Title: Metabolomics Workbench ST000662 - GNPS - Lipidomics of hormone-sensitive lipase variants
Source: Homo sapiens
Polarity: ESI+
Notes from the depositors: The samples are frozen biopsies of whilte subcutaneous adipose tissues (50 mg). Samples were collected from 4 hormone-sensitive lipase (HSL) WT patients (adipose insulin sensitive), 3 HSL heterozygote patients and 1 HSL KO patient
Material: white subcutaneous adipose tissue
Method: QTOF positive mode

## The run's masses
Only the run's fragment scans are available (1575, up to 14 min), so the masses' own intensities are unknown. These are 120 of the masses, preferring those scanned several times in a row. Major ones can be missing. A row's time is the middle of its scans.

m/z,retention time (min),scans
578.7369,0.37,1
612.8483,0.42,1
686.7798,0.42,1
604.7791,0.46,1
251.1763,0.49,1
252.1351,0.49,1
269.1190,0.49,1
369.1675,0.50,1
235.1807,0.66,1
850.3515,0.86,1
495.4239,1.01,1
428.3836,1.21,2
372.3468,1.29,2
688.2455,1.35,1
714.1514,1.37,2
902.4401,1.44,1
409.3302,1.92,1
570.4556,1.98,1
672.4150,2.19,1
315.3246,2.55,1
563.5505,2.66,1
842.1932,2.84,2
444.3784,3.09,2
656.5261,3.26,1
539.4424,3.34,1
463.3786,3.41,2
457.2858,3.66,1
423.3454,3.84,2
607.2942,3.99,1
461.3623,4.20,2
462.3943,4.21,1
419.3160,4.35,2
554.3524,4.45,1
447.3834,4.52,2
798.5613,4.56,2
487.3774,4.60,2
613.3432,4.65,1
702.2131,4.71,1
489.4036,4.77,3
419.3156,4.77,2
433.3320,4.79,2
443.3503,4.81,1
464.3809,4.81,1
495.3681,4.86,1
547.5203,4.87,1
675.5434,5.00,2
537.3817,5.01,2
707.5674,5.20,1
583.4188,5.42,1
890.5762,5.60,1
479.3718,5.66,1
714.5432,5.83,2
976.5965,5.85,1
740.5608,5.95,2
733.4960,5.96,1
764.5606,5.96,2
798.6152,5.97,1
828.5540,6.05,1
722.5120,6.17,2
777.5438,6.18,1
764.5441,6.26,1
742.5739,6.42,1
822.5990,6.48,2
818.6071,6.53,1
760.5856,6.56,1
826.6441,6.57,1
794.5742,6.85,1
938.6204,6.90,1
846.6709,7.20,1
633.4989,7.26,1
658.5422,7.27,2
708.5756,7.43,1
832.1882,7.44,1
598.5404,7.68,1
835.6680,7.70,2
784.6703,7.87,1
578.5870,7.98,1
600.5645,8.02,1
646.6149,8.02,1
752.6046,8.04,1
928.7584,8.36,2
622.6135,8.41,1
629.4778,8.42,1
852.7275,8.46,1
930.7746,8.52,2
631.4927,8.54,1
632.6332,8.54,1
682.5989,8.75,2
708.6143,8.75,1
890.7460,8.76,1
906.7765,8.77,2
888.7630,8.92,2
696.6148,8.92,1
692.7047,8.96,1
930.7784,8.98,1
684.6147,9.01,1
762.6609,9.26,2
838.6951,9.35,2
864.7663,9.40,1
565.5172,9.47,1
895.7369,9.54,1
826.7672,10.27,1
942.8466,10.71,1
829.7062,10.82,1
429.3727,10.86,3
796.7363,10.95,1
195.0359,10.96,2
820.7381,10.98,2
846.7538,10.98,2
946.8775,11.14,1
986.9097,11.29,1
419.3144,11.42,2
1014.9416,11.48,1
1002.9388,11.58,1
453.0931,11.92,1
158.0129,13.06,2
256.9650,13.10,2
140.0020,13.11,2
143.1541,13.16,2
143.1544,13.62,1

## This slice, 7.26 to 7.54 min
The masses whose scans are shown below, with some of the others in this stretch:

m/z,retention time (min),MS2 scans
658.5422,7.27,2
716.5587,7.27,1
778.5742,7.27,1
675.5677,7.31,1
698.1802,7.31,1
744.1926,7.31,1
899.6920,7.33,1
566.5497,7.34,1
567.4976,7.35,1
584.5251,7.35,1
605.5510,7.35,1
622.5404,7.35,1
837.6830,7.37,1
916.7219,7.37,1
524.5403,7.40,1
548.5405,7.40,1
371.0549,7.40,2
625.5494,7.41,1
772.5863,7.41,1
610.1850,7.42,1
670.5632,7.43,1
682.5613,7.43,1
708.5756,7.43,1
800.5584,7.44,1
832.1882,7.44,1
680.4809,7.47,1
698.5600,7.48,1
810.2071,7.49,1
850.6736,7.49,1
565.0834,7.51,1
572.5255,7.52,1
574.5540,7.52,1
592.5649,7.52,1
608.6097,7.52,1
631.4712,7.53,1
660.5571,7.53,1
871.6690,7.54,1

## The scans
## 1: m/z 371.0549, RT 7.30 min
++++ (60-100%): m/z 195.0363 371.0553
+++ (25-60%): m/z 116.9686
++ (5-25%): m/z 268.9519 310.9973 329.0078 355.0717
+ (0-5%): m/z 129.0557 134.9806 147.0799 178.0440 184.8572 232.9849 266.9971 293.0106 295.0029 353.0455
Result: Reads as metal adduct ion.

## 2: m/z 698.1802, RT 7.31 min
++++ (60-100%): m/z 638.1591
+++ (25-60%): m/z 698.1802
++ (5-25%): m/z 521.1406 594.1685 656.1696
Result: Losses from the precursor: C2H2O to 656.1696, C2H4O2 to 638.1591. No formula scored well. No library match.

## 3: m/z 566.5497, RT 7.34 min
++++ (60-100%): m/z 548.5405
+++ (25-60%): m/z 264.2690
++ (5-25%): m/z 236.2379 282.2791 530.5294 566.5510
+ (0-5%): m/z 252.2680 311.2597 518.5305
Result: Fragments are those of a ceramide. Mass fits Cer 18:1;O2/18:0, C36H71NO3, as [M+H]+. Double-bond positions are not determined.
Peak assignments:
566.5510: precursor
548.5405: C36H70NO2+ (H2O lost)
530.5294: C36H68NO+ (2 H2O lost)
282.2791: C18H36NO+
264.2690: C18H34N+
252.2680: C17H34N+
236.2379: C16H30N+

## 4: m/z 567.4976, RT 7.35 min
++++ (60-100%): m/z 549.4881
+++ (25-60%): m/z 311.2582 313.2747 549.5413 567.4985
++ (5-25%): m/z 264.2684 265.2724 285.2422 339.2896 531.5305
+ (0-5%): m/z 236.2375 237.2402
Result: C35H67O5+; most likely C35H66O5 as [M+H]+. No structure assigned. Class: Glycerolipids.
Peak assignments:
567.4985: precursor
549.4881: C35H65O4+ (H2O lost)
339.2896: C21H39O3+
313.2747: C19H37O3+
311.2582: C19H35O3+
285.2422: C17H33O3+

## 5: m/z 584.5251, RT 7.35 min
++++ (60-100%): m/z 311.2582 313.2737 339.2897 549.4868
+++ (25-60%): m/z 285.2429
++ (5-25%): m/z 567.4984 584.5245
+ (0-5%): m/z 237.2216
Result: Comes out with scan 4, and together they fit one molecule, C35H66O5, as [M+H]+ there and [M+NH4]+ here. [M+NH4]+ of DG 32:1, C35H66O5 (rule-based lipid annotation).
Peak assignments:
584.5245: precursor
567.4984: C35H67O5+ (NH3 lost)
549.4868: C35H65O4+ (H2O + NH3 lost)
339.2897: C21H39O3+
313.2737: C19H37O3+
311.2582: C19H35O3+
285.2429: C17H33O3+

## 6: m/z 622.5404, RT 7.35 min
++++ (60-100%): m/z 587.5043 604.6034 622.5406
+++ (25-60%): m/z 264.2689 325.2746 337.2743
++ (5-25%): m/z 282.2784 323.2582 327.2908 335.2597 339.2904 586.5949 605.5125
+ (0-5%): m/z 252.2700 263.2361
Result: Ion formula C38H72NO5+; adduct and structure open. Class: Glycerolipids.
Peak assignments:
622.5406: precursor
605.5125: C38H69O5+ (NH3 lost)
587.5043: C38H67O4+ (H2O + NH3 lost)
339.2904: C21H39O3+
337.2743: C21H37O3+
335.2597: C21H35O3+
327.2908: C20H39O3+
325.2746: C20H37O3+
323.2582: C20H35O3+
282.2784: C18H36NO+
264.2689: C18H34N+
252.2700: C17H34N+

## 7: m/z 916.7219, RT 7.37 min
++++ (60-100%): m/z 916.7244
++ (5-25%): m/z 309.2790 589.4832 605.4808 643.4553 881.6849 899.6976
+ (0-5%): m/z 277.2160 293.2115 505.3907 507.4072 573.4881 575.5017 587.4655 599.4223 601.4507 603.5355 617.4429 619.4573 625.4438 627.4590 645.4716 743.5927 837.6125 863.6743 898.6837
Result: Best ion formula, uncertain: C55H98NO9+.
Peak assignments:
916.7244: precursor
899.6976: C55H95O9+ (NH3 lost)
881.6849: C55H93O8+ (H2O + NH3 lost)
863.6743: C55H91O7+ (2 H2O + NH3 lost)
645.4716: C39H65O7+
643.4553: C39H63O7+
627.4590: C39H63O6+
619.4573: C37H63O7+
617.4429: C37H61O7+
605.4808: C37H65O6+
603.5355: C39H71O4+
589.4832: C37H65O5+
575.5017: C37H67O4+
573.4881: C37H65O4+
507.4072: C31H55O5+
505.3907: C31H53O5+
309.2790: C20H37O2+
293.2115: C18H29O3+
277.2160: C18H29O2+

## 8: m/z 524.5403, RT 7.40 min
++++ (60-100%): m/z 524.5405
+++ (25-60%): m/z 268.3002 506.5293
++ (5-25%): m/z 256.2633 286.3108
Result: C34H70NO2+; most likely C34H69NO2 as [M+H]+. No structure assigned.
Peak assignments:
524.5405: precursor
506.5293: C34H68NO+ (H2O lost)
286.3108: C18H40NO+
268.3002: C18H38N+
256.2633: C16H34NO+

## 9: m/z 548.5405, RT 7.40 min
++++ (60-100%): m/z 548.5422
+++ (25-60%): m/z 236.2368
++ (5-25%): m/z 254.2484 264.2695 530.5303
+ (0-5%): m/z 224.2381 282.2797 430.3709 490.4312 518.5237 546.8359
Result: Appears at about the same time as scan 3, and the two masses fit one molecule, C36H71NO3, as [M+H]+ there and [M+H-H2O]+ here. The ion is then C36H70NO2+.
Peak assignments:
548.5422: precursor
530.5303: C36H68NO+ (H2O lost)
264.2695: C18H34N+
254.2484: C16H32NO+
236.2368: C16H30N+
224.2381: C15H30N+

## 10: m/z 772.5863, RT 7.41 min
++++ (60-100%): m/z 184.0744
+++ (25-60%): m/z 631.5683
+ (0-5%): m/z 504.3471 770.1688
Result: Ion formula C43H83NO8P+; adduct and structure open. Class: Glycerophospholipids.
Peak assignments:
631.5683: C41H75O4+
184.0744: C5H15NO4P+

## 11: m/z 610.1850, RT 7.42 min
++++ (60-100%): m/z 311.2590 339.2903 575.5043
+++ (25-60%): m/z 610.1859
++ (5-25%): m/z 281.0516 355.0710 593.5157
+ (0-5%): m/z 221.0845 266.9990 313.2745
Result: Reads as siloxane background ion.

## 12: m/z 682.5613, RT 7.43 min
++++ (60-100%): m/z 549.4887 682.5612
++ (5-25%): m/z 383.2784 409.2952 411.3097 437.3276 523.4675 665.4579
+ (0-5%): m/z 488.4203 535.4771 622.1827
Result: Best ion formula, uncertain: C40H76NO7+.
Peak assignments:
682.5612: precursor
549.4887: C35H65O4+
437.3276: C26H45O5+
411.3097: C24H43O5+
409.2952: C24H41O5+
383.2784: C22H39O5+

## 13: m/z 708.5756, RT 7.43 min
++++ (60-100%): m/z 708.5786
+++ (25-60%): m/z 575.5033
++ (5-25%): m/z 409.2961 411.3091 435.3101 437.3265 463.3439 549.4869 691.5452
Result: C42H78NO7+; most likely C42H74O7 as [M+NH4]+. No structure assigned. Class: Glycerolipids.
Peak assignments:
708.5786: precursor
575.5033: C37H67O4+
549.4869: C35H65O4+
463.3439: C28H47O5+
437.3265: C26H45O5+
435.3101: C26H43O5+
411.3091: C24H43O5+
409.2961: C24H41O5+

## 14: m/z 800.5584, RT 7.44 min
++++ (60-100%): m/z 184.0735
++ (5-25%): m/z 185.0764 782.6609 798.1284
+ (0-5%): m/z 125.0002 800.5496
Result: Ion formula C45H80NNaO7P+; adduct and structure open. Class: Glycerophospholipids. This ion alone may not settle the call.

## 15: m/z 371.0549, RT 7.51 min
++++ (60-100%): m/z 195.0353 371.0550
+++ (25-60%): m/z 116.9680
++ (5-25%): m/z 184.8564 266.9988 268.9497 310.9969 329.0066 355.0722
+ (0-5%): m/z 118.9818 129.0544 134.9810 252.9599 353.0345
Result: Reads as metal adduct ion.

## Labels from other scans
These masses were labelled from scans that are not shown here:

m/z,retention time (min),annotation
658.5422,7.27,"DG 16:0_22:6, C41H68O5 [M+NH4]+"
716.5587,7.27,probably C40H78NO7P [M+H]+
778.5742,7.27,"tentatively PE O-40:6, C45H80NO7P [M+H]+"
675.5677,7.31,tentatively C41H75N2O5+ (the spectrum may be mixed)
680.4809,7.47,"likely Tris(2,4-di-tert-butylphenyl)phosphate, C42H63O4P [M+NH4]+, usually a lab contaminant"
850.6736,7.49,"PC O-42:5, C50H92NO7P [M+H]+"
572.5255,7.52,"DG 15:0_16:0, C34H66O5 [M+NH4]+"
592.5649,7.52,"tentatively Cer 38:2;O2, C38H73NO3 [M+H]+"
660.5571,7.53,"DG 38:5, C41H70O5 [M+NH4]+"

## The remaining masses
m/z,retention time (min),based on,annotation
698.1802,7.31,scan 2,unknown
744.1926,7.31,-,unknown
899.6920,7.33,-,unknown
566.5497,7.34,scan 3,"Cer 18:1;O2/18:0, C36H71NO3 [M+H]+"
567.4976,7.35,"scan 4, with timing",probably [M+H]+ of the molecule that gives 584.5251 (DG 32:1)
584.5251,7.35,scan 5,"DG 32:1, C35H66O5 [M+NH4]+"
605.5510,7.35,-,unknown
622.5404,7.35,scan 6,C38H72NO5+
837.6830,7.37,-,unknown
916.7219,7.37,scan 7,tentatively C55H98NO9+
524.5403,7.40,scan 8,probably C34H69NO2 [M+H]+
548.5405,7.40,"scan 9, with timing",probably [M+H-H2O]+ of the molecule that gives 566.5497 (Cer 18:1;O2/18:0)
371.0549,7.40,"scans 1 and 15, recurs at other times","probably a metal adduct ion (perhaps background, or a peak's tail)"
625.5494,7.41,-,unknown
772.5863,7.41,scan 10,C43H83NO8P+
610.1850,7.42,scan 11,probably a siloxane background ion
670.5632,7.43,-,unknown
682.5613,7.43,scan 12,tentatively C40H76NO7+
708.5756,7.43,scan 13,probably C42H74O7 [M+NH4]+
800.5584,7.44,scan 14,probably C45H80NNaO7P+
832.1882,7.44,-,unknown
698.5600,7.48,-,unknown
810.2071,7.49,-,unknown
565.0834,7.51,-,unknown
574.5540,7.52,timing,probably [M+H-H2O]+ of the molecule that gives 592.5649 (tentatively Cer 38:2;O2)
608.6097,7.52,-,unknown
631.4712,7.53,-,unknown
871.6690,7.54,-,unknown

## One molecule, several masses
- At 7.34 min, 2 masses probably come from one molecule, Cer 18:1;O2/18:0 (C36H71NO3): 566.5497 [M+H]+ and 548.5405 [M+H-H2O]+.
- At 7.35 min, 2 masses probably come from one molecule, DG 32:1 (C35H66O5): 584.5251 [M+NH4]+ and 567.4976 [M+H]+.
- At 7.52 min, 2 masses probably come from one molecule, tentatively Cer 38:2;O2 (C38H73NO3): 592.5649 [M+H]+ and 574.5540 [M+H-H2O]+.